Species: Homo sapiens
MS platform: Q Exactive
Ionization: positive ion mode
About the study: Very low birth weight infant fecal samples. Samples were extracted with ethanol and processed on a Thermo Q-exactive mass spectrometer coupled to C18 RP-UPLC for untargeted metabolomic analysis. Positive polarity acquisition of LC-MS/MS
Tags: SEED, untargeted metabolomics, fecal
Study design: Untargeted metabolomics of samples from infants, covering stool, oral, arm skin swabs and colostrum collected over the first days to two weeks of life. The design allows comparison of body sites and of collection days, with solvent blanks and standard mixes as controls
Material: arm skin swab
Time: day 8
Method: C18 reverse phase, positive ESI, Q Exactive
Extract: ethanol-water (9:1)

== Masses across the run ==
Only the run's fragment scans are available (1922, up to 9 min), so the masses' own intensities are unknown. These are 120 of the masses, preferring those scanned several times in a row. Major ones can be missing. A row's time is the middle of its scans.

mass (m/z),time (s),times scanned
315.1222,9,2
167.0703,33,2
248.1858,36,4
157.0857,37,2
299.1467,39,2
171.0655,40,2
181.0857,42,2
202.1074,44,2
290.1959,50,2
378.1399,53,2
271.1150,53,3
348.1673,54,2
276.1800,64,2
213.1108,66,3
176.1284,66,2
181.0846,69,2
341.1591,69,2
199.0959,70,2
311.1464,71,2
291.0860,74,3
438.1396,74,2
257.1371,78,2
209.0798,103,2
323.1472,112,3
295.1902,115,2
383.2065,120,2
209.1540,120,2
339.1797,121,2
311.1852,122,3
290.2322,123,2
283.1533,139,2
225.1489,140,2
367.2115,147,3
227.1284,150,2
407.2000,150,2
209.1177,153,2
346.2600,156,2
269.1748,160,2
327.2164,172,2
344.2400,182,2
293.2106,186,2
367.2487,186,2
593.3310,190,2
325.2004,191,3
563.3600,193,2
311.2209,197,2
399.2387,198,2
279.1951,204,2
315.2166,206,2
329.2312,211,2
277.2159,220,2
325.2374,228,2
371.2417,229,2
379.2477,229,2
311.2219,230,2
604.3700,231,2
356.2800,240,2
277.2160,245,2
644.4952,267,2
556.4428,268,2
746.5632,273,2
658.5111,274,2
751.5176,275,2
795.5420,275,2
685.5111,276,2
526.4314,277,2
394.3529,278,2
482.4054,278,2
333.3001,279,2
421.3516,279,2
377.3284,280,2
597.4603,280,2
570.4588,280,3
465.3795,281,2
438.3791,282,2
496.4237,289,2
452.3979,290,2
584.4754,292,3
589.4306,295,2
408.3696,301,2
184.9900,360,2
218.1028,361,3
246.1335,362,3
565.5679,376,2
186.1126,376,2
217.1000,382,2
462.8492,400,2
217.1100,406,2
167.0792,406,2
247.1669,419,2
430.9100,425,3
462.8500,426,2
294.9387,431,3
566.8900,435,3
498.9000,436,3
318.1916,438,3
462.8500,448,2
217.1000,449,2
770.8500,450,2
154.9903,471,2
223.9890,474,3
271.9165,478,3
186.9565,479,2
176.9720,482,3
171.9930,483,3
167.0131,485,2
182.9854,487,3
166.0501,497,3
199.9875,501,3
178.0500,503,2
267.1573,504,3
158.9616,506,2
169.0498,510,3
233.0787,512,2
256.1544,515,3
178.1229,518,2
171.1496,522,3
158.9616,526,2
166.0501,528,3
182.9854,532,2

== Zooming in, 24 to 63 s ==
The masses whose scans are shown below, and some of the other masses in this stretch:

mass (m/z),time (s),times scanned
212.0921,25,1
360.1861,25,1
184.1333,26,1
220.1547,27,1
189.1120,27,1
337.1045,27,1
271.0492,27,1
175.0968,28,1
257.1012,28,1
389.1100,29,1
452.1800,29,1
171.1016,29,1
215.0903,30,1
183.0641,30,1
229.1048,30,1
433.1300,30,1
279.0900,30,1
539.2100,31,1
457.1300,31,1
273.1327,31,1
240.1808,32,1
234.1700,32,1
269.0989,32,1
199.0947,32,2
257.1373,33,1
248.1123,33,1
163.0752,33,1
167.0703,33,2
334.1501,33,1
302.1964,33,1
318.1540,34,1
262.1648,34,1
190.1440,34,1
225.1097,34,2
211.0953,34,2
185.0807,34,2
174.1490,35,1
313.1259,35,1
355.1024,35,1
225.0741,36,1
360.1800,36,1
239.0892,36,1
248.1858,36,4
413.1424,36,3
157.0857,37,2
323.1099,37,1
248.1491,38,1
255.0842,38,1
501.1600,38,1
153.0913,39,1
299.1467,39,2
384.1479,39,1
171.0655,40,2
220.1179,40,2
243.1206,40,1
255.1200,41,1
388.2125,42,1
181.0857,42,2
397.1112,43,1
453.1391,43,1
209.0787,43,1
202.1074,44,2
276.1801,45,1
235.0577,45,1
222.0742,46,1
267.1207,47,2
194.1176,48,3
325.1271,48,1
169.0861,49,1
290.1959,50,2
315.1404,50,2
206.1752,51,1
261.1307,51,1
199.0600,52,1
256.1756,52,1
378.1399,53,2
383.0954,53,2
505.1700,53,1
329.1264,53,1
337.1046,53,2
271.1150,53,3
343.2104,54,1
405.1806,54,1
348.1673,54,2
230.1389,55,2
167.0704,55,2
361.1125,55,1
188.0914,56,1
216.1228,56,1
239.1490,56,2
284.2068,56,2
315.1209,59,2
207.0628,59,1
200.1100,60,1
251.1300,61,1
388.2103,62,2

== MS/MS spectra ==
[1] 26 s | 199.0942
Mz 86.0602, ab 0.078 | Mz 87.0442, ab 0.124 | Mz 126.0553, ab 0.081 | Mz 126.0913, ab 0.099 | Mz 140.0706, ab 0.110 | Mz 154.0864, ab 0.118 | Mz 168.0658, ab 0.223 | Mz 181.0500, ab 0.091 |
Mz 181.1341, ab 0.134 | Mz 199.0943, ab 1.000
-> Low-mass fragments fit 87.0442 C4H7O2+.

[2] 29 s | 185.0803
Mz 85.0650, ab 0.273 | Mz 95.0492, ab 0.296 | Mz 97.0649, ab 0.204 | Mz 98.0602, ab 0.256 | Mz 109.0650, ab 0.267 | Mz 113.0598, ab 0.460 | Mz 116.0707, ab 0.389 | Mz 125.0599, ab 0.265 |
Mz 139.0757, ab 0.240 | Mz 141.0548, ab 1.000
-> Likely formula C9H12O4 ([M+H]+, ion C9H13O4+).
Fragment ions:
  85.0650 = C5H9O+
  95.0492 = C6H7O+ (loss of C3H6O3)
  97.0649 = C6H9O+ (loss of C3H4O3)
  109.0650 = C7H9O+ (loss of C2H4O3)
  113.0598 = C6H9O2+ (loss of C3H4O2)
  125.0599 = C7H9O2+ (loss of C2H4O2)
  139.0757 = C8H11O2+ (loss of CH2O2)
  141.0548 = C7H9O3+ (loss of C2H4O)

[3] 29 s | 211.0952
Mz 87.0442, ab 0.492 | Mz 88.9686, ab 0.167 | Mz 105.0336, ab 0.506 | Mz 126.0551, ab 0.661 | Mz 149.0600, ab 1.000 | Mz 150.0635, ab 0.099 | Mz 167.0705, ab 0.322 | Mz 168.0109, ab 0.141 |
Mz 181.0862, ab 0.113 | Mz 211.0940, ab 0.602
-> Low-mass fragments fit 87.0442 C4H7O2+.

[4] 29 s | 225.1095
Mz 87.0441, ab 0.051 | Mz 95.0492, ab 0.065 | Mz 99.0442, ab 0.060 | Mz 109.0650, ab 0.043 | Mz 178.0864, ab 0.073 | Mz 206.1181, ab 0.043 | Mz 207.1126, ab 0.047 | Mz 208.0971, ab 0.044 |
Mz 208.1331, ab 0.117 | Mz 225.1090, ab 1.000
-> Low-mass fragments fit 87.0441 C4H7O2+.

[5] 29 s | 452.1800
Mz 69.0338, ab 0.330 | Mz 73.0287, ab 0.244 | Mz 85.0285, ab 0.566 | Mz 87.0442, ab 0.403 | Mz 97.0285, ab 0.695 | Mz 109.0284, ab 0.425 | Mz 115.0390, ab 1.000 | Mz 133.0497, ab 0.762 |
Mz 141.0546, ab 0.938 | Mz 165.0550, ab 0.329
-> [M+NH4]+ of C18H26O12; a weak lead is COc1cc(OC2OC(COC3OCC(O)(CO)C3O)C(O)C(O)C2O)ccc1O or something close to it.
Structure candidates for C18H26O12 [M+NH4]+, most likely first:
  COc1cc(OC2OC(COC3OCC(O)(CO)C3O)C(O)C(O)C2O)ccc1O (0.32)
  COc1cc(OC2OC(CO)C(O)C(O)C2OC2OCC(O)(CO)C2O)ccc1O (0.05)
  none of these (0.63)
Fragment ions:
  69.0338 = C4H5O+
  73.0287 = C3H5O2+
  85.0285 = C4H5O2+
  87.0442 = C4H7O2+
  97.0285 = C5H5O2+
  109.0284 = C6H5O2+
  115.0390 = C5H7O3+
  133.0497 = C5H9O4+
  141.0546 = C7H9O3+
  165.0550 = C9H9O3+

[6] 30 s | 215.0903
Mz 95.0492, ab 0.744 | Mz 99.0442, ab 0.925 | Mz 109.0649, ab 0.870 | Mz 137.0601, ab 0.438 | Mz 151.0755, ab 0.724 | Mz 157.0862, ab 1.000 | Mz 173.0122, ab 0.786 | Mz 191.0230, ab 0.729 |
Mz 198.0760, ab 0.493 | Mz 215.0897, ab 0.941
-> Losses from the precursor: CH2O2 + H2O to 151.0755.

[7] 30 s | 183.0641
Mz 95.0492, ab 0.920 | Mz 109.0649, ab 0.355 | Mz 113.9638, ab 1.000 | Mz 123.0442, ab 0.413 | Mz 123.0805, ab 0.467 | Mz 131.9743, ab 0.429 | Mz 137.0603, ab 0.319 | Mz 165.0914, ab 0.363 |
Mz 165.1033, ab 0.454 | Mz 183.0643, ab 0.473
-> Composition C9H11O4+; not identified further. This scan alone may not settle the call.

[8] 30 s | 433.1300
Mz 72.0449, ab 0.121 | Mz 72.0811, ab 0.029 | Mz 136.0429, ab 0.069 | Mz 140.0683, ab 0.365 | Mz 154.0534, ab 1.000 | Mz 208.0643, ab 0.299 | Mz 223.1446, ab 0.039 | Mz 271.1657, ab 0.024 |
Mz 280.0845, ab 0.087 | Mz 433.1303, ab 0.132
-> Likely formula C14H28N2O9S2 ([M+H]+, ion C14H29N2O9S2+).
Structure candidates for C14H28N2O9S2 [M+H]+, most likely first:
  CC(C)(CS(=O)(=O)O)NC(=O)CCOCCC(=O)NC(C)(C)CS(=O)(=O)O (in silico) (0.13)
  none of these (0.87)
Fragment ions:
  72.0449 = C3H6NO+
  136.0429 = C4H10NO2S+
  154.0534 = C4H12NO3S+
  208.0643 = C7H14NO4S+
  280.0845 = C10H18NO6S+
  433.1303 = precursor

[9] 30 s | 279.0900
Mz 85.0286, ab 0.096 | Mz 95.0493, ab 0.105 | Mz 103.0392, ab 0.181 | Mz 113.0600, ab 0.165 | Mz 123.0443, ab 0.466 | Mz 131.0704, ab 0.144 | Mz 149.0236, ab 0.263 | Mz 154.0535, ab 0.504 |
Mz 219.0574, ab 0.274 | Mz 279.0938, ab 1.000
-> Low-mass fragments fit 103.0392 C4H7O3+, 85.0286 C4H5O2+.

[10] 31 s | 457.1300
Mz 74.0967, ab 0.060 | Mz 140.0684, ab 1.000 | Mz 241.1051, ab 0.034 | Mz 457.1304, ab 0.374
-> Composition C18H26NaO12+; not identified further. This ion alone may not settle the call. Much of the strong signal is not assigned to this ion.

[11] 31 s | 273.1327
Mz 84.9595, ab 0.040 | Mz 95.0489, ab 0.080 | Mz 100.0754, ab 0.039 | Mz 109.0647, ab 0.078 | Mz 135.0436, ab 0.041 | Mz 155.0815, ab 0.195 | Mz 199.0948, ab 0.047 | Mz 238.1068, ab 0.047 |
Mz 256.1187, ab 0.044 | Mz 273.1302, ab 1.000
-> Tentative composition C11H22NaO6+. This scan alone may not settle the call.

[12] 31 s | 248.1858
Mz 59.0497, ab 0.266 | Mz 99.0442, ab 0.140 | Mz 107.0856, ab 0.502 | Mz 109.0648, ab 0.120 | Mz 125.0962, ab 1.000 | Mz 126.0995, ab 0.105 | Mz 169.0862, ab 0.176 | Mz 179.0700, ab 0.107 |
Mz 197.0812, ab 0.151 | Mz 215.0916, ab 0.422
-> Likely formula C12H22O4 ([M+NH4]+, ion C12H26NO4+).
Fragment ions:
  59.0497 = C3H7O+
  99.0442 = C5H7O2+
  107.0856 = C8H11+
  109.0648 = C7H9O+

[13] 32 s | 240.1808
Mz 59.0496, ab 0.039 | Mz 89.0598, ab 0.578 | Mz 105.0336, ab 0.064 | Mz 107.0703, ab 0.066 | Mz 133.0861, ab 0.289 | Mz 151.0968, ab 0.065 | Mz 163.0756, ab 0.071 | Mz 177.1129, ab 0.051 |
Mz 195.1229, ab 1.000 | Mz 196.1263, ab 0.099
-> Likely 3,6,9,12-Tetraoxatetradecan-1-ol, CCOCCOCCOCCOCCO (C10H22O5, [M+NH4]+). Likely class: Organooxygen compounds.
Structure candidates for C10H22O5 [M+NH4]+, most likely first:
  3,6,9,12-Tetraoxatetradecan-1-ol, CCOCCOCCOCCOCCO (0.72)
  none of these (0.28)
Fragment ions:
  89.0598 = C4H9O2+
  107.0703 = C4H11O3+ (*OCCOCCO)
  151.0968 = C6H15O4+ (*OCCOCCOCCO)
  177.1129 = C8H17O4+
  195.1229 = C8H19O5+ (loss of C2H7N)

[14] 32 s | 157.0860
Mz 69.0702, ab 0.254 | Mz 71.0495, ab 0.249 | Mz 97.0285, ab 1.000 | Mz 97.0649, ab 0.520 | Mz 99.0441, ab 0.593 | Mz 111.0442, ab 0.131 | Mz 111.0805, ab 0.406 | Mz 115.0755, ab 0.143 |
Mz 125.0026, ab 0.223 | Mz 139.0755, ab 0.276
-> Composition C8H13O3+; not identified further.
Fragment ions:
  69.0702 = C5H9+ (loss of C3H4O3)
  71.0495 = C4H7O+ (loss of C4H6O2)
  97.0285 = C5H5O2+ (loss of C3H8O)
  97.0649 = C6H9O+ (loss of C2H4O2)
  99.0441 = C5H7O2+ (loss of C3H6O)
  111.0442 = C6H7O2+ (loss of C2H6O)
  111.0805 = C7H11O+ (loss of CH2O2)
  115.0755 = C6H11O2+ (loss of C2H2O)
  139.0755 = C8H11O2+ (loss of H2O)

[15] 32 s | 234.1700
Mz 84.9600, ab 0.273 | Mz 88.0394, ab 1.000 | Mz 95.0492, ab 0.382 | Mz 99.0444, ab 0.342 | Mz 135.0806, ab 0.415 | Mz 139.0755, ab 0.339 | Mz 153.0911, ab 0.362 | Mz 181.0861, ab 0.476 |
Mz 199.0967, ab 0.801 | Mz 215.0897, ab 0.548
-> Tentative composition C11H24NO4+.
Fragment ions:
  95.0492 = C6H7O+
  99.0444 = C5H7O2+
  139.0755 = C8H11O2+
  153.0911 = C9H13O2+

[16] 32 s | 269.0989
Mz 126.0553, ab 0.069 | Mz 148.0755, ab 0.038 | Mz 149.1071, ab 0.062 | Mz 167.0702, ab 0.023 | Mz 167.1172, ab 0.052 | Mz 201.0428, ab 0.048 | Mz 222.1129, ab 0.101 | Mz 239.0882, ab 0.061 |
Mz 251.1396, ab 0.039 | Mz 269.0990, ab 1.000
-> Losses from the precursor: CH2O to 239.0882. Low-mass fragments fit 149.1071 C9H13N2+.

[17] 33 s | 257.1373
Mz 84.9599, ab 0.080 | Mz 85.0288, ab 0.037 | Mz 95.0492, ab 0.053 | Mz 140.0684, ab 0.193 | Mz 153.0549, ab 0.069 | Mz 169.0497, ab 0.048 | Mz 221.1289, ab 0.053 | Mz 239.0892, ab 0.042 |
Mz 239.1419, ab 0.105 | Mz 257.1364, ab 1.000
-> Low-mass fragments fit 85.0288 C4H5O2+.

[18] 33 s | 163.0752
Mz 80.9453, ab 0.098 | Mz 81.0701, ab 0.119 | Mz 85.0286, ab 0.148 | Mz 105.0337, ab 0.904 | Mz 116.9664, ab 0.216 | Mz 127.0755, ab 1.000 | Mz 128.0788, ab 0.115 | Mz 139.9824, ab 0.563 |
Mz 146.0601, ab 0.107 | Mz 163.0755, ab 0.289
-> Likely formula C10H10O2 ([M+H]+, ion C10H11O2+).

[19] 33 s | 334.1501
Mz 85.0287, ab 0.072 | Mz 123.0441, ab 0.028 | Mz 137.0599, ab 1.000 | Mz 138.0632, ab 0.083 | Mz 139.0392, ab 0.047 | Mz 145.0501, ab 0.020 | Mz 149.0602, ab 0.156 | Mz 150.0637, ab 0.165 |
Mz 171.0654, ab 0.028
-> [M+NH4]+ of C14H20O8; probably 2-Hydroxy-4-(2-hydroxyethyl)phenyl-beta-D-glucopyranoside, OCCc1ccc(OC2OC(CO)C(O)C(O)C2O)c(O)c1 or a near isomer. Likely class: Organooxygen compounds.
Fragment ions:
  85.0287 = C4H5O2+
  137.0599 = C8H9O2+
  139.0392 = C7H7O3+
  149.0602 = C9H9O2+

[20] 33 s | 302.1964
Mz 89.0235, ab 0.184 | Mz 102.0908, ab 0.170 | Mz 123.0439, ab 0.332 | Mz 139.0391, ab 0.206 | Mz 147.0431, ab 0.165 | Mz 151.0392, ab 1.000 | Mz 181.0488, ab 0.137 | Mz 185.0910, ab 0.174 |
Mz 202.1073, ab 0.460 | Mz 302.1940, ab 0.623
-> Tentative composition C15H28NO5+.
Structure candidates for C15H27NO5 [M+H]+, most likely first:
  CC1(C)CC(O)CC(C)(C)N1CCOC(=O)CCC(=O)O (0.22)
  CC1(C)CC(O)CC(C)(C)N1CCOC(=O)CCOC=O (0.08)
  none of these (0.70)
Fragment ions:
  89.0235 = C3H5O3+
  102.0908 = C5H12NO+
  123.0439 = C7H7O2+
  139.0391 = C7H7O3+
  151.0392 = C8H7O3+
  202.1073 = C9H16NO4+
  302.1940 = precursor

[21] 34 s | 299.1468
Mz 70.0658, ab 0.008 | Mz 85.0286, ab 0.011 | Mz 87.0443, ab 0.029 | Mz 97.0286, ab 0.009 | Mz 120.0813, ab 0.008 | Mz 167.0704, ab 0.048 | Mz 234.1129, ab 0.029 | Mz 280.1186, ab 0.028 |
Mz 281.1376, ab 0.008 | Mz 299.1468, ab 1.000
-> Losses from the precursor: H2O to 281.1376. Low-mass fragments fit 120.0813 C8H10N+, 87.0443 C4H7O2+, 85.0286 C4H5O2+, 70.0658 C4H8N+. Often a marker: 120.0813 (phenylalanine immonium), 70.0658 (proline immonium); isomers are possible.

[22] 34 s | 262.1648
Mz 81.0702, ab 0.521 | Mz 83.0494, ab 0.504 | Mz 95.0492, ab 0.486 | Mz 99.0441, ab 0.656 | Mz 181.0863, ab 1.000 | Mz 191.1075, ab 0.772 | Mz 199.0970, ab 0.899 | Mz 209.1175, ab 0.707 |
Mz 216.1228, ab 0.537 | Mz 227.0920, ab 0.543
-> Tentative composition C12H24NO5+. This scan alone may not settle the call.
Fragment ions:
  81.0702 = C6H9+
  83.0494 = C5H7O+
  95.0492 = C6H7O+
  99.0441 = C5H7O2+
  181.0863 = C10H13O3+
  191.1075 = C12H15O2+
  199.0970 = C10H15O4+
  209.1175 = C12H17O3+ (loss of 2 H2O + NH3)
  216.1228 = C10H18NO4+ (loss of C2H6O)

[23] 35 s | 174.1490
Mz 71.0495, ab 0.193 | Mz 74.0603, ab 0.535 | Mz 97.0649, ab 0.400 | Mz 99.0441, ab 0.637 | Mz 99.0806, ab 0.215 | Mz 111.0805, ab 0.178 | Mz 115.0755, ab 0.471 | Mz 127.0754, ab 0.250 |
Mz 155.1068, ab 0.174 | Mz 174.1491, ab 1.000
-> Composition C9H20NO2+; not identified further.
Fragment ions:
  71.0495 = C4H7O+
  74.0603 = C3H8NO+
  97.0649 = C6H9O+
  99.0806 = C6H11O+ (loss of C3H9NO)
  111.0805 = C7H11O+
  115.0755 = C6H11O2+ (loss of C3H9N)
  174.1491 = precursor

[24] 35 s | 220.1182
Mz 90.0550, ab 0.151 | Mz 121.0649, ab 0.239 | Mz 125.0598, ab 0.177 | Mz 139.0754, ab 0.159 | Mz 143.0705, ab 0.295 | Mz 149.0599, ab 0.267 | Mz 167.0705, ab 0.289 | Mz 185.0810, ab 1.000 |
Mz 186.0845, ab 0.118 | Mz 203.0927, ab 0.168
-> Likely formula C9H14O5 ([M+NH4]+, ion C9H18NO5+).
Fragment ions:
  121.0649 = C8H9O+
  125.0598 = C7H9O2+
  139.0754 = C8H11O2+
  143.0705 = C7H11O3+ (loss of C2H7NO2)
  149.0599 = C9H9O2+
  167.0705 = C9H11O3+ (loss of 2 H2O + NH3)
  185.0810 = C9H13O4+ (loss of H2O + NH3)
  203.0927 = C9H15O5+ (loss of NH3)

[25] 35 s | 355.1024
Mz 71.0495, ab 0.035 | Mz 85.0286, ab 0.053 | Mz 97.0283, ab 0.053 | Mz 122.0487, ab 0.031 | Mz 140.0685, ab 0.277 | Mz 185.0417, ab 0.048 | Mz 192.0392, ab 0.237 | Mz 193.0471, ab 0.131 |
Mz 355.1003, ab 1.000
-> Likely formula C14H20O9 ([M+Na]+, ion C14H20NaO9+).
Structure candidates for C14H20O9 [M+Na]+, most likely first:
  Leonuriside A, COc1cc(O)cc(OC)c1OC1OC(CO)C(O)C(O)C1O (0.08)
  Koaburaside, COc1cc(OC2OC(CO)C(O)C(O)C2O)cc(OC)c1O (0.05)
  none of these (0.87)
Fragment ions:
  71.0495 = C4H7O+
  85.0286 = C4H5O2+
  97.0283 = C5H5O2+
  185.0417 = C6H10NaO5+
  192.0392 = C8H9NaO4+•
  193.0471 = C8H10NaO4+
  355.1003 = precursor

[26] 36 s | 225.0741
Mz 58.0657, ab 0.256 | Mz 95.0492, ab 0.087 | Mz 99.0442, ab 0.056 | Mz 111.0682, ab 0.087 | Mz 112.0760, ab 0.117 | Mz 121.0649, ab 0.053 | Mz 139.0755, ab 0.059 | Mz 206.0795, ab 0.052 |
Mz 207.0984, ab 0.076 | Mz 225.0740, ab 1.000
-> Appears at about the same time as scan 24, and the two masses fit one molecule, C9H14O5, as [M+NH4]+ there and [M+Na]+ here. The ion is then C9H14NaO5+.

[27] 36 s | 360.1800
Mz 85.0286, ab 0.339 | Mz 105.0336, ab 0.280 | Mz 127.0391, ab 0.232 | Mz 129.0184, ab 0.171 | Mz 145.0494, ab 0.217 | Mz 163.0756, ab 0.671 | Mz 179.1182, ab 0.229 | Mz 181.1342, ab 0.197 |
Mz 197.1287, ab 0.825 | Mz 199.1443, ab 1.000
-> Tentative composition C20H26NO5+. Much of the strong signal is not assigned to this ion.

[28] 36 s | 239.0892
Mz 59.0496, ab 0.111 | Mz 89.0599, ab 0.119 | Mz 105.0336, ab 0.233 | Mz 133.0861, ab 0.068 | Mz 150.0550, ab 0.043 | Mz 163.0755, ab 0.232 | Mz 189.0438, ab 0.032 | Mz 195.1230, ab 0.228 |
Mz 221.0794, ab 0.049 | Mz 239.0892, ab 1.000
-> Tentative composition C10H16NaO5+. This scan alone may not settle the call.
Fragment ions:
  59.0496 = C3H7O+
  89.0599 = C4H9O2+
  105.0336 = C7H5O+
  133.0861 = C6H13O3+
  163.0755 = C10H11O2+
  221.0794 = C10H14NaO4+ (loss of H2O)
  239.0892 = precursor

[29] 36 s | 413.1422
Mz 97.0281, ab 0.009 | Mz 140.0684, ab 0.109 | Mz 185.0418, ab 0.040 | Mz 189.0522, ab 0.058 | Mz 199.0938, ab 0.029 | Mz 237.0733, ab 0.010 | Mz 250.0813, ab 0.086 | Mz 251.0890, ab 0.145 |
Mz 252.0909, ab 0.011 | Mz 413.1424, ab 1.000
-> Likely formula C17H26O10 ([M+Na]+, ion C17H26NaO10+).
Structure candidates for C17H26O10 [M+Na]+, most likely first:
  COc1cc(CC(O)CO)cc(OC)c1OC1OC(CO)C(O)C(O)C1O (0.48)
  none of these (0.52)
Fragment ions:
  97.0281 = C5H5O2+
  185.0418 = C6H10NaO5+
  189.0522 = C9H10NaO3+
  199.0938 = C8H16NaO4+
  237.0733 = C10H14NaO5+
  250.0813 = C11H15NaO5+•
  251.0890 = C11H16NaO5+
  413.1424 = precursor

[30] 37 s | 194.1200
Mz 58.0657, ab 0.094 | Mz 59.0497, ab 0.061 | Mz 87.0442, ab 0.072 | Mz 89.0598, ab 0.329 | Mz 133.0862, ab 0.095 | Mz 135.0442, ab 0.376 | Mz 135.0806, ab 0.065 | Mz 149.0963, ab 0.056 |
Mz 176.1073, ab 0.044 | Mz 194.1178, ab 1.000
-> Likely formula C11H15NO2 ([M+H]+, ion C11H16NO2+).
Fragment ions:
  58.0657 = C3H8N+
  59.0497 = C3H7O+
  87.0442 = C4H7O2+
  135.0442 = C8H7O2+ (loss of C3H9N)
  149.0963 = C10H13O+ (loss of CH3NO)
  176.1073 = C11H14NO+ (loss of H2O)
  194.1178 = precursor

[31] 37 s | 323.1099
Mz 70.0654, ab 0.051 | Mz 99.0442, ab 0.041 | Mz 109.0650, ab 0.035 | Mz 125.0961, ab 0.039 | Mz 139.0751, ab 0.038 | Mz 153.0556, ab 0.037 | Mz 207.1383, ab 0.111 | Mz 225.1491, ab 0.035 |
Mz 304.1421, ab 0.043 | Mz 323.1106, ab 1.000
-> Low-mass fragments fit 153.0556 C8H9O3+, 70.0654 C4H8N+. Often a marker: 70.0654 (proline immonium); isomers are possible.

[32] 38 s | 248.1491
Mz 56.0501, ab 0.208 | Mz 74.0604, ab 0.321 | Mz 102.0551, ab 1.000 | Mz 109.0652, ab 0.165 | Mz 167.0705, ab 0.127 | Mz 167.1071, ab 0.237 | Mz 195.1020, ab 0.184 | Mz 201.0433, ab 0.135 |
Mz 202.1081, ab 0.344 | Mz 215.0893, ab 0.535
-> Tentative composition C11H22NO5+.
Fragment ions:
  56.0501 = C3H6N+
  74.0604 = C3H8NO+
  102.0551 = C4H8NO2+
  109.0652 = C7H9O+
  167.0705 = C9H11O3+
  167.1071 = C10H15O2+
  195.1020 = C11H15O3+ (loss of 2 H2O + NH3)
  202.1081 = C9H16NO4+ (loss of C2H6O)

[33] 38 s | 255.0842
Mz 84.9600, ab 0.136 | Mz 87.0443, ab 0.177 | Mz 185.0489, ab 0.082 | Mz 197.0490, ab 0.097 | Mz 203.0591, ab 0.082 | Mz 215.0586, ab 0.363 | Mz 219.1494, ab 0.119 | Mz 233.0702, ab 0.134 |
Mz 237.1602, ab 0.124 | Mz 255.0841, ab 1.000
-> Composition C10H16NaO6+; not identified further. This scan alone may not settle the call.

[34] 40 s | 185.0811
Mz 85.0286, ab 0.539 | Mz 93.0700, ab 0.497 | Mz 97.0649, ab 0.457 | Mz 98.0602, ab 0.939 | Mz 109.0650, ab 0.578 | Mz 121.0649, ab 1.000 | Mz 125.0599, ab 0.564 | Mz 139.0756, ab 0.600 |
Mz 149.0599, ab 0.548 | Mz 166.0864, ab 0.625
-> Composition C9H13O4+; not identified further.
Fragment ions:
  85.0286 = C4H5O2+
  93.0700 = C7H9+ (loss of C2H4O4)
  97.0649 = C6H9O+ (loss of C3H4O3)
  109.0650 = C7H9O+ (loss of C2H4O3)
  121.0649 = C8H9O+ (loss of CH2O2 + H2O)
  125.0599 = C7H9O2+ (loss of C2H4O2)
  139.0756 = C8H11O2+ (loss of CH2O2)
  149.0599 = C9H9O2+ (loss of 2 H2O)

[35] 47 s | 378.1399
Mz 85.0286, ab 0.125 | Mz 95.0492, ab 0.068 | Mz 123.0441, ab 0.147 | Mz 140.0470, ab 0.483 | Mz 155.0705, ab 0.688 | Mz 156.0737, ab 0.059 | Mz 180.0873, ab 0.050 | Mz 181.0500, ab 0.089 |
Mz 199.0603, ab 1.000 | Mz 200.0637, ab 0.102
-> [M+NH4]+ of C15H20O10: Glucosyringic acid, COc1cc(C(=O)O)cc(OC)c1OC1OC(CO)C(O)C(O)C1O, or an isomer much like it. Likely class: Tannins.
Structure candidates for C15H20O10 [M+NH4]+, most likely first:
  Glucosyringic acid, COc1cc(C(=O)O)cc(OC)c1OC1OC(CO)C(O)C(O)C1O (0.40)
  Benzoic acid + 1O, 2MeO, O-Hex, COc1cc(C(=O)OC2OC(CO)C(O)C(O)C2O)cc(OC)c1O (0.12)
  none of these (0.48)
Fragment ions:
  85.0286 = C4H5O2+
  95.0492 = C6H7O+
  123.0441 = C7H7O2+
  140.0470 = C7H8O3+•
  155.0705 = C8H11O3+
  180.0873 = C6H14NO5+
  181.0500 = C9H9O4+
  199.0603 = C9H11O5+

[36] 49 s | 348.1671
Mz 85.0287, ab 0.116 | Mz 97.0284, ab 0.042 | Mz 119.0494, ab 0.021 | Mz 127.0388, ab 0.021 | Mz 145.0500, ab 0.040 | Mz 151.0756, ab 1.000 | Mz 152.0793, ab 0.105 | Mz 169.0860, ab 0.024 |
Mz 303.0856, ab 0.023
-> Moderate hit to Homovanillyl alcohol 4-O-glucoside, COc1cc(CCO)ccc1OC1OC(CO)C(O)C(O)C1O; C15H22O8 as [M+NH4]+. The formula is firmer than the structure. (Organooxygen compounds).
Fragment ions:
  85.0287 = C4H5O2+
  119.0494 = C8H7O+
  145.0500 = C6H9O4+
  151.0756 = C9H11O2+
  169.0860 = C9H13O3+

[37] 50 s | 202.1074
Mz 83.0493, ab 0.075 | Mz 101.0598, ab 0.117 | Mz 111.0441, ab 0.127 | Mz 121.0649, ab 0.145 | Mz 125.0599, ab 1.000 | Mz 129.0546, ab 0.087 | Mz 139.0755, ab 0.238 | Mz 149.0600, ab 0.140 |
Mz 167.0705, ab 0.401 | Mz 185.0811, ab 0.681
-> Composition C9H16NO4+; not identified further.
Fragment ions:
  83.0493 = C5H7O+
  101.0598 = C5H9O2+
  111.0441 = C6H7O2+ (loss of C3H9NO2)
  121.0649 = C8H9O+
  125.0599 = C7H9O2+ (loss of C2H7NO2)
  129.0546 = C6H9O3+ (loss of C3H7NO)
  139.0755 = C8H11O2+ (loss of CH5NO2)
  149.0600 = C9H9O2+ (loss of 2 H2O + NH3)
  167.0705 = C9H11O3+ (loss of H2O + NH3)
  185.0811 = C9H13O4+ (loss of NH3)

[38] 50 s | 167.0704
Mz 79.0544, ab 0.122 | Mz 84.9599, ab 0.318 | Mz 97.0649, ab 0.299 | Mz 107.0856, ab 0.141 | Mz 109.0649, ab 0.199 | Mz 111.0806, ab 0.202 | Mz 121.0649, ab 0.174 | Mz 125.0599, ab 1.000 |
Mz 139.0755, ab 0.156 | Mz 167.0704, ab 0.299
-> Composition C9H11O3+; not identified further.
Fragment ions:
  79.0544 = C6H7+ (loss of C3H4O3)
  97.0649 = C6H9O+ (loss of C3H2O2)
  109.0649 = C7H9O+ (loss of C2H2O2)
  111.0806 = C7H11O+ (loss of C2O2)
  121.0649 = C8H9O+ (loss of CH2O2)
  125.0599 = C7H9O2+ (loss of C2H2O)
  139.0755 = C8H11O2+ (loss of CO)
  167.0704 = precursor

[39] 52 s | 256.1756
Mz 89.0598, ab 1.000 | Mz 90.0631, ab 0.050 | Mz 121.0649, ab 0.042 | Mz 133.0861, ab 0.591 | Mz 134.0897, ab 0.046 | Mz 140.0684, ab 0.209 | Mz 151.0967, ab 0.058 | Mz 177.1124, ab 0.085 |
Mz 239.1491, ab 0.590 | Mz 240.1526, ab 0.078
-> Likely pentaethylene glycol, OCCOCCOCCOCCOCCO (C10H22O6, [M+NH4]+). Likely class: Organooxygen compounds.
Structure candidates for C10H22O6 [M+NH4]+, most likely first:
  pentaethylene glycol, OCCOCCOCCOCCOCCO (0.81)
  none of these (0.19)
Fragment ions:
  89.0598 = C4H9O2+ (*CCOCCO)
  121.0649 = C8H9O+
  133.0861 = C6H13O3+ (*CCOCCOCCO)
  151.0967 = C6H15O4+ (*OCCOCCOCCO)
  177.1124 = C8H17O4+ (*CCOCCOCCOCCO)
  239.1491 = C10H23O6+ (loss of NH3)

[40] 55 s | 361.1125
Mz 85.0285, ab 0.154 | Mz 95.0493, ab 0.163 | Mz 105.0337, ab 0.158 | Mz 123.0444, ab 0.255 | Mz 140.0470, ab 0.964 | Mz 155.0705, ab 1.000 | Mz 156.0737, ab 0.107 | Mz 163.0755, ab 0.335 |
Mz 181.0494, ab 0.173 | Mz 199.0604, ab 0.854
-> Comes out with scan 35, and together they fit one molecule, C15H20O10, as [M+NH4]+ there and [M+H]+ here. That would make the ion C15H21O10+.
Fragment ions:
  85.0285 = C4H5O2+
  95.0493 = C6H7O+
  105.0337 = C7H5O+
  123.0444 = C7H7O2+
  140.0470 = C7H8O3+•
  155.0705 = C8H11O3+
  163.0755 = C10H11O2+
  181.0494 = C9H9O4+
  199.0604 = C9H11O5+

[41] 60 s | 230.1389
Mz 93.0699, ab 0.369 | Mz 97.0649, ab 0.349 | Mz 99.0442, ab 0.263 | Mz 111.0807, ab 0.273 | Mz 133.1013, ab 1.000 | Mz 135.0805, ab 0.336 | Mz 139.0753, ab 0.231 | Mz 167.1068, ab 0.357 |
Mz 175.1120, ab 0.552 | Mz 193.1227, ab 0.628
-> Likely formula C11H16O4 ([M+NH4]+, ion C11H20NO4+).
Fragment ions:
  93.0699 = C7H9+
  97.0649 = C6H9O+
  99.0442 = C5H7O2+
  111.0807 = C7H11O+
  133.1013 = C10H13+
  139.0753 = C8H11O2+ (loss of C3H9NO2)
  167.1068 = C10H15O2+ (loss of CH5NO2)

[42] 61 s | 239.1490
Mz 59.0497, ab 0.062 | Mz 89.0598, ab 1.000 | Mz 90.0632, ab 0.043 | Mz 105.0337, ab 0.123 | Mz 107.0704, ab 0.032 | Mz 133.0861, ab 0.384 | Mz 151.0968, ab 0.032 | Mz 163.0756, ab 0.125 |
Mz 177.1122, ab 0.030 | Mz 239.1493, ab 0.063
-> Elutes with scan 39, and together they fit one molecule, C10H22O6, as [M+NH4]+ there and [M+H]+ here. So this ion is probably C10H23O6+.
Fragment ions:
  59.0497 = C3H7O+
  89.0598 = C4H9O2+
  105.0337 = C7H5O+
  133.0861 = C6H13O3+
  239.1493 = precursor

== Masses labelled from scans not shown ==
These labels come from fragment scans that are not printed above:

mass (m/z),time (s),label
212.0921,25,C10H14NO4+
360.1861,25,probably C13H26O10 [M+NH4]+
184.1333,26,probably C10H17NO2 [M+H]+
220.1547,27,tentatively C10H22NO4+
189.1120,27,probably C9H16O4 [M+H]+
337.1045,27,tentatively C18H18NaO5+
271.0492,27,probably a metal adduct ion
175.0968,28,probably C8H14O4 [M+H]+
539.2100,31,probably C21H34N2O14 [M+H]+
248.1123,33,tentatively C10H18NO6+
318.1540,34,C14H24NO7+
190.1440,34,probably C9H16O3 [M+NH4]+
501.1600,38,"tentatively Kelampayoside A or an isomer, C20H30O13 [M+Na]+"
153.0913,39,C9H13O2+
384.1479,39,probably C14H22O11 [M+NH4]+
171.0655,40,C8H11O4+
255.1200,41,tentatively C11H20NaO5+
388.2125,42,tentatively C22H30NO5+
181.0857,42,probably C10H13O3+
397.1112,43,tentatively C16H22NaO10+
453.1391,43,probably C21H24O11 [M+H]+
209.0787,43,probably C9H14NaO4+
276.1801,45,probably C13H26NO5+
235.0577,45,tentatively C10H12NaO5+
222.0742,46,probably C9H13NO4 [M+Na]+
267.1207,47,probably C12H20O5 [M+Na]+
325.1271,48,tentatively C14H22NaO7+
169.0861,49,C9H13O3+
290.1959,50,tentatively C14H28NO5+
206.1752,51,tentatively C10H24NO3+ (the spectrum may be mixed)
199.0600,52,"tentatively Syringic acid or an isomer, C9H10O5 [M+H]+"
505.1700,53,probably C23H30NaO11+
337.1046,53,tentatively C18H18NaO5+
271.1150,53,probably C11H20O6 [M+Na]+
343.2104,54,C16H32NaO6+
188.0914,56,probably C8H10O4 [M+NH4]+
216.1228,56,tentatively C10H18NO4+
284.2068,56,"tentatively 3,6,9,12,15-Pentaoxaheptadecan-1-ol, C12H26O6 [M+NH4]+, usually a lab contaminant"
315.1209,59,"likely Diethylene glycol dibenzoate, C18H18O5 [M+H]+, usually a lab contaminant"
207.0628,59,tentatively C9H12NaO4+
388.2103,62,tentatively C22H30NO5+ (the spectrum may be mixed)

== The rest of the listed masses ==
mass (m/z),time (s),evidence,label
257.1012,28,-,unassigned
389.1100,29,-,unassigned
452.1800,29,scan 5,"tentatively COc1cc(OC2OC(COC3OCC(O)(CO)C3O)C(O)C(O)C2O)ccc1O or an isomer, C18H26O12 [M+NH4]+"
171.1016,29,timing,probably [M+H-H2O]+ of the molecule that gives 189.1120 (C9H16O4)
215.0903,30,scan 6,unassigned
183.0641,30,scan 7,probably C9H11O4+
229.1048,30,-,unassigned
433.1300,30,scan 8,probably C14H28N2O9S2 [M+H]+
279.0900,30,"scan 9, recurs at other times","unassigned (perhaps background, or a peak's tail)"
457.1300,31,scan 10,probably C18H26NaO12+ (the spectrum may be mixed)
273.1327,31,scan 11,tentatively C11H22NaO6+
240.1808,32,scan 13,"likely 3,6,9,12-Tetraoxatetradecan-1-ol, C10H22O5 [M+NH4]+, usually a lab contaminant"
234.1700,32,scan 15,tentatively C11H24NO4+
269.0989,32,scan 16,unassigned
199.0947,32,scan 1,unassigned
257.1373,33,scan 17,unassigned
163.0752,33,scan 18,probably C10H10O2 [M+H]+
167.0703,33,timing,probably [M+H-H2O]+ of the molecule that gives 185.0807 (C9H12O4)
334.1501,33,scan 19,"likely 2-Hydroxy-4-(2-hydroxyethyl)phenyl-beta-D-glucopyranoside or an isomer, C14H20O8 [M+NH4]+"
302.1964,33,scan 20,tentatively C15H28NO5+
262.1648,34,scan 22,tentatively C12H24NO5+
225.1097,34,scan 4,unassigned
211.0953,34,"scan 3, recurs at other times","unassigned (perhaps background, or a peak's tail)"
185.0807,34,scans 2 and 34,probably C9H12O4 [M+H]+
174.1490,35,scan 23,C9H20NO2+
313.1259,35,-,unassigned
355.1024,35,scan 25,probably C14H20O9 [M+Na]+
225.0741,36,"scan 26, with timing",probably [M+Na]+ of the molecule that gives 220.1179 (C9H14O5)
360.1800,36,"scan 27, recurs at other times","tentatively C20H26NO5+ (the spectrum may be mixed) (perhaps background, or a peak's tail)"
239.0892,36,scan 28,tentatively C10H16NaO5+
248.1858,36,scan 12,probably C12H22O4 [M+NH4]+
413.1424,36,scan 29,probably C17H26O10 [M+Na]+
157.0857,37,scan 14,C8H13O3+
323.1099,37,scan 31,unassigned
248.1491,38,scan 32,tentatively C11H22NO5+
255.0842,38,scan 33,probably C10H16NaO6+
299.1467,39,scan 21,unassigned
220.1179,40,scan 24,probably C9H14O5 [M+NH4]+
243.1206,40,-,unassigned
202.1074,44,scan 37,C9H16NO4+
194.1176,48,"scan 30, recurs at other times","probably C11H15NO2 [M+H]+ (perhaps background, or a peak's tail)"
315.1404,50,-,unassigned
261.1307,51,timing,"probably [M+Na]+ of the molecule that gives 256.1756 (likely pentaethylene glycol), usually a lab contaminant"
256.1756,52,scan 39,"likely pentaethylene glycol, C10H22O6 [M+NH4]+, usually a lab contaminant"
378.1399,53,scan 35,"Glucosyringic acid or an isomer, C15H20O10 [M+NH4]+"
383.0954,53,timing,probably [M+Na]+ of the molecule that gives 378.1399 (Glucosyringic acid or an isomer)
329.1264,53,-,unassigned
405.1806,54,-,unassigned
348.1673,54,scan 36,"tentatively Homovanillyl alcohol 4-O-glucoside or an isomer, C15H22O8 [M+NH4]+"
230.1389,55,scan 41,probably C11H16O4 [M+NH4]+
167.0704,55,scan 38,C9H11O3+
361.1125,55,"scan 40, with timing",probably [M+H]+ of the molecule that gives 378.1399 (Glucosyringic acid or an isomer)
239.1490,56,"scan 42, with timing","probably [M+H]+ of the molecule that gives 256.1756 (likely pentaethylene glycol), usually a lab contaminant"
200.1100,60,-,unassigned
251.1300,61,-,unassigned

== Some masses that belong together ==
- At 27 s, 2 masses probably come from one molecule, C9H16O4: 189.1120 [M+H]+ and 171.1016 [M+H-H2O]+.
- At 34 s, 2 masses probably come from one molecule, C9H12O4: 185.0807 [M+H]+ and 167.0703 [M+H-H2O]+.
- At 40 s, 2 masses probably come from one molecule, C9H14O5: 220.1179 [M+NH4]+ and 225.0741 [M+Na]+.
- At 52 s, 3 masses probably come from one molecule, likely pentaethylene glycol (C10H22O6), usually a lab contaminant: 256.1756 [M+NH4]+, 239.1490 [M+H]+ and 261.1307 [M+Na]+.
- At 53 s, 3 masses probably come from one molecule, Glucosyringic acid or an isomer (C15H20O10): 378.1399 [M+NH4]+, 361.1125 [M+H]+ and 383.0954 [M+Na]+.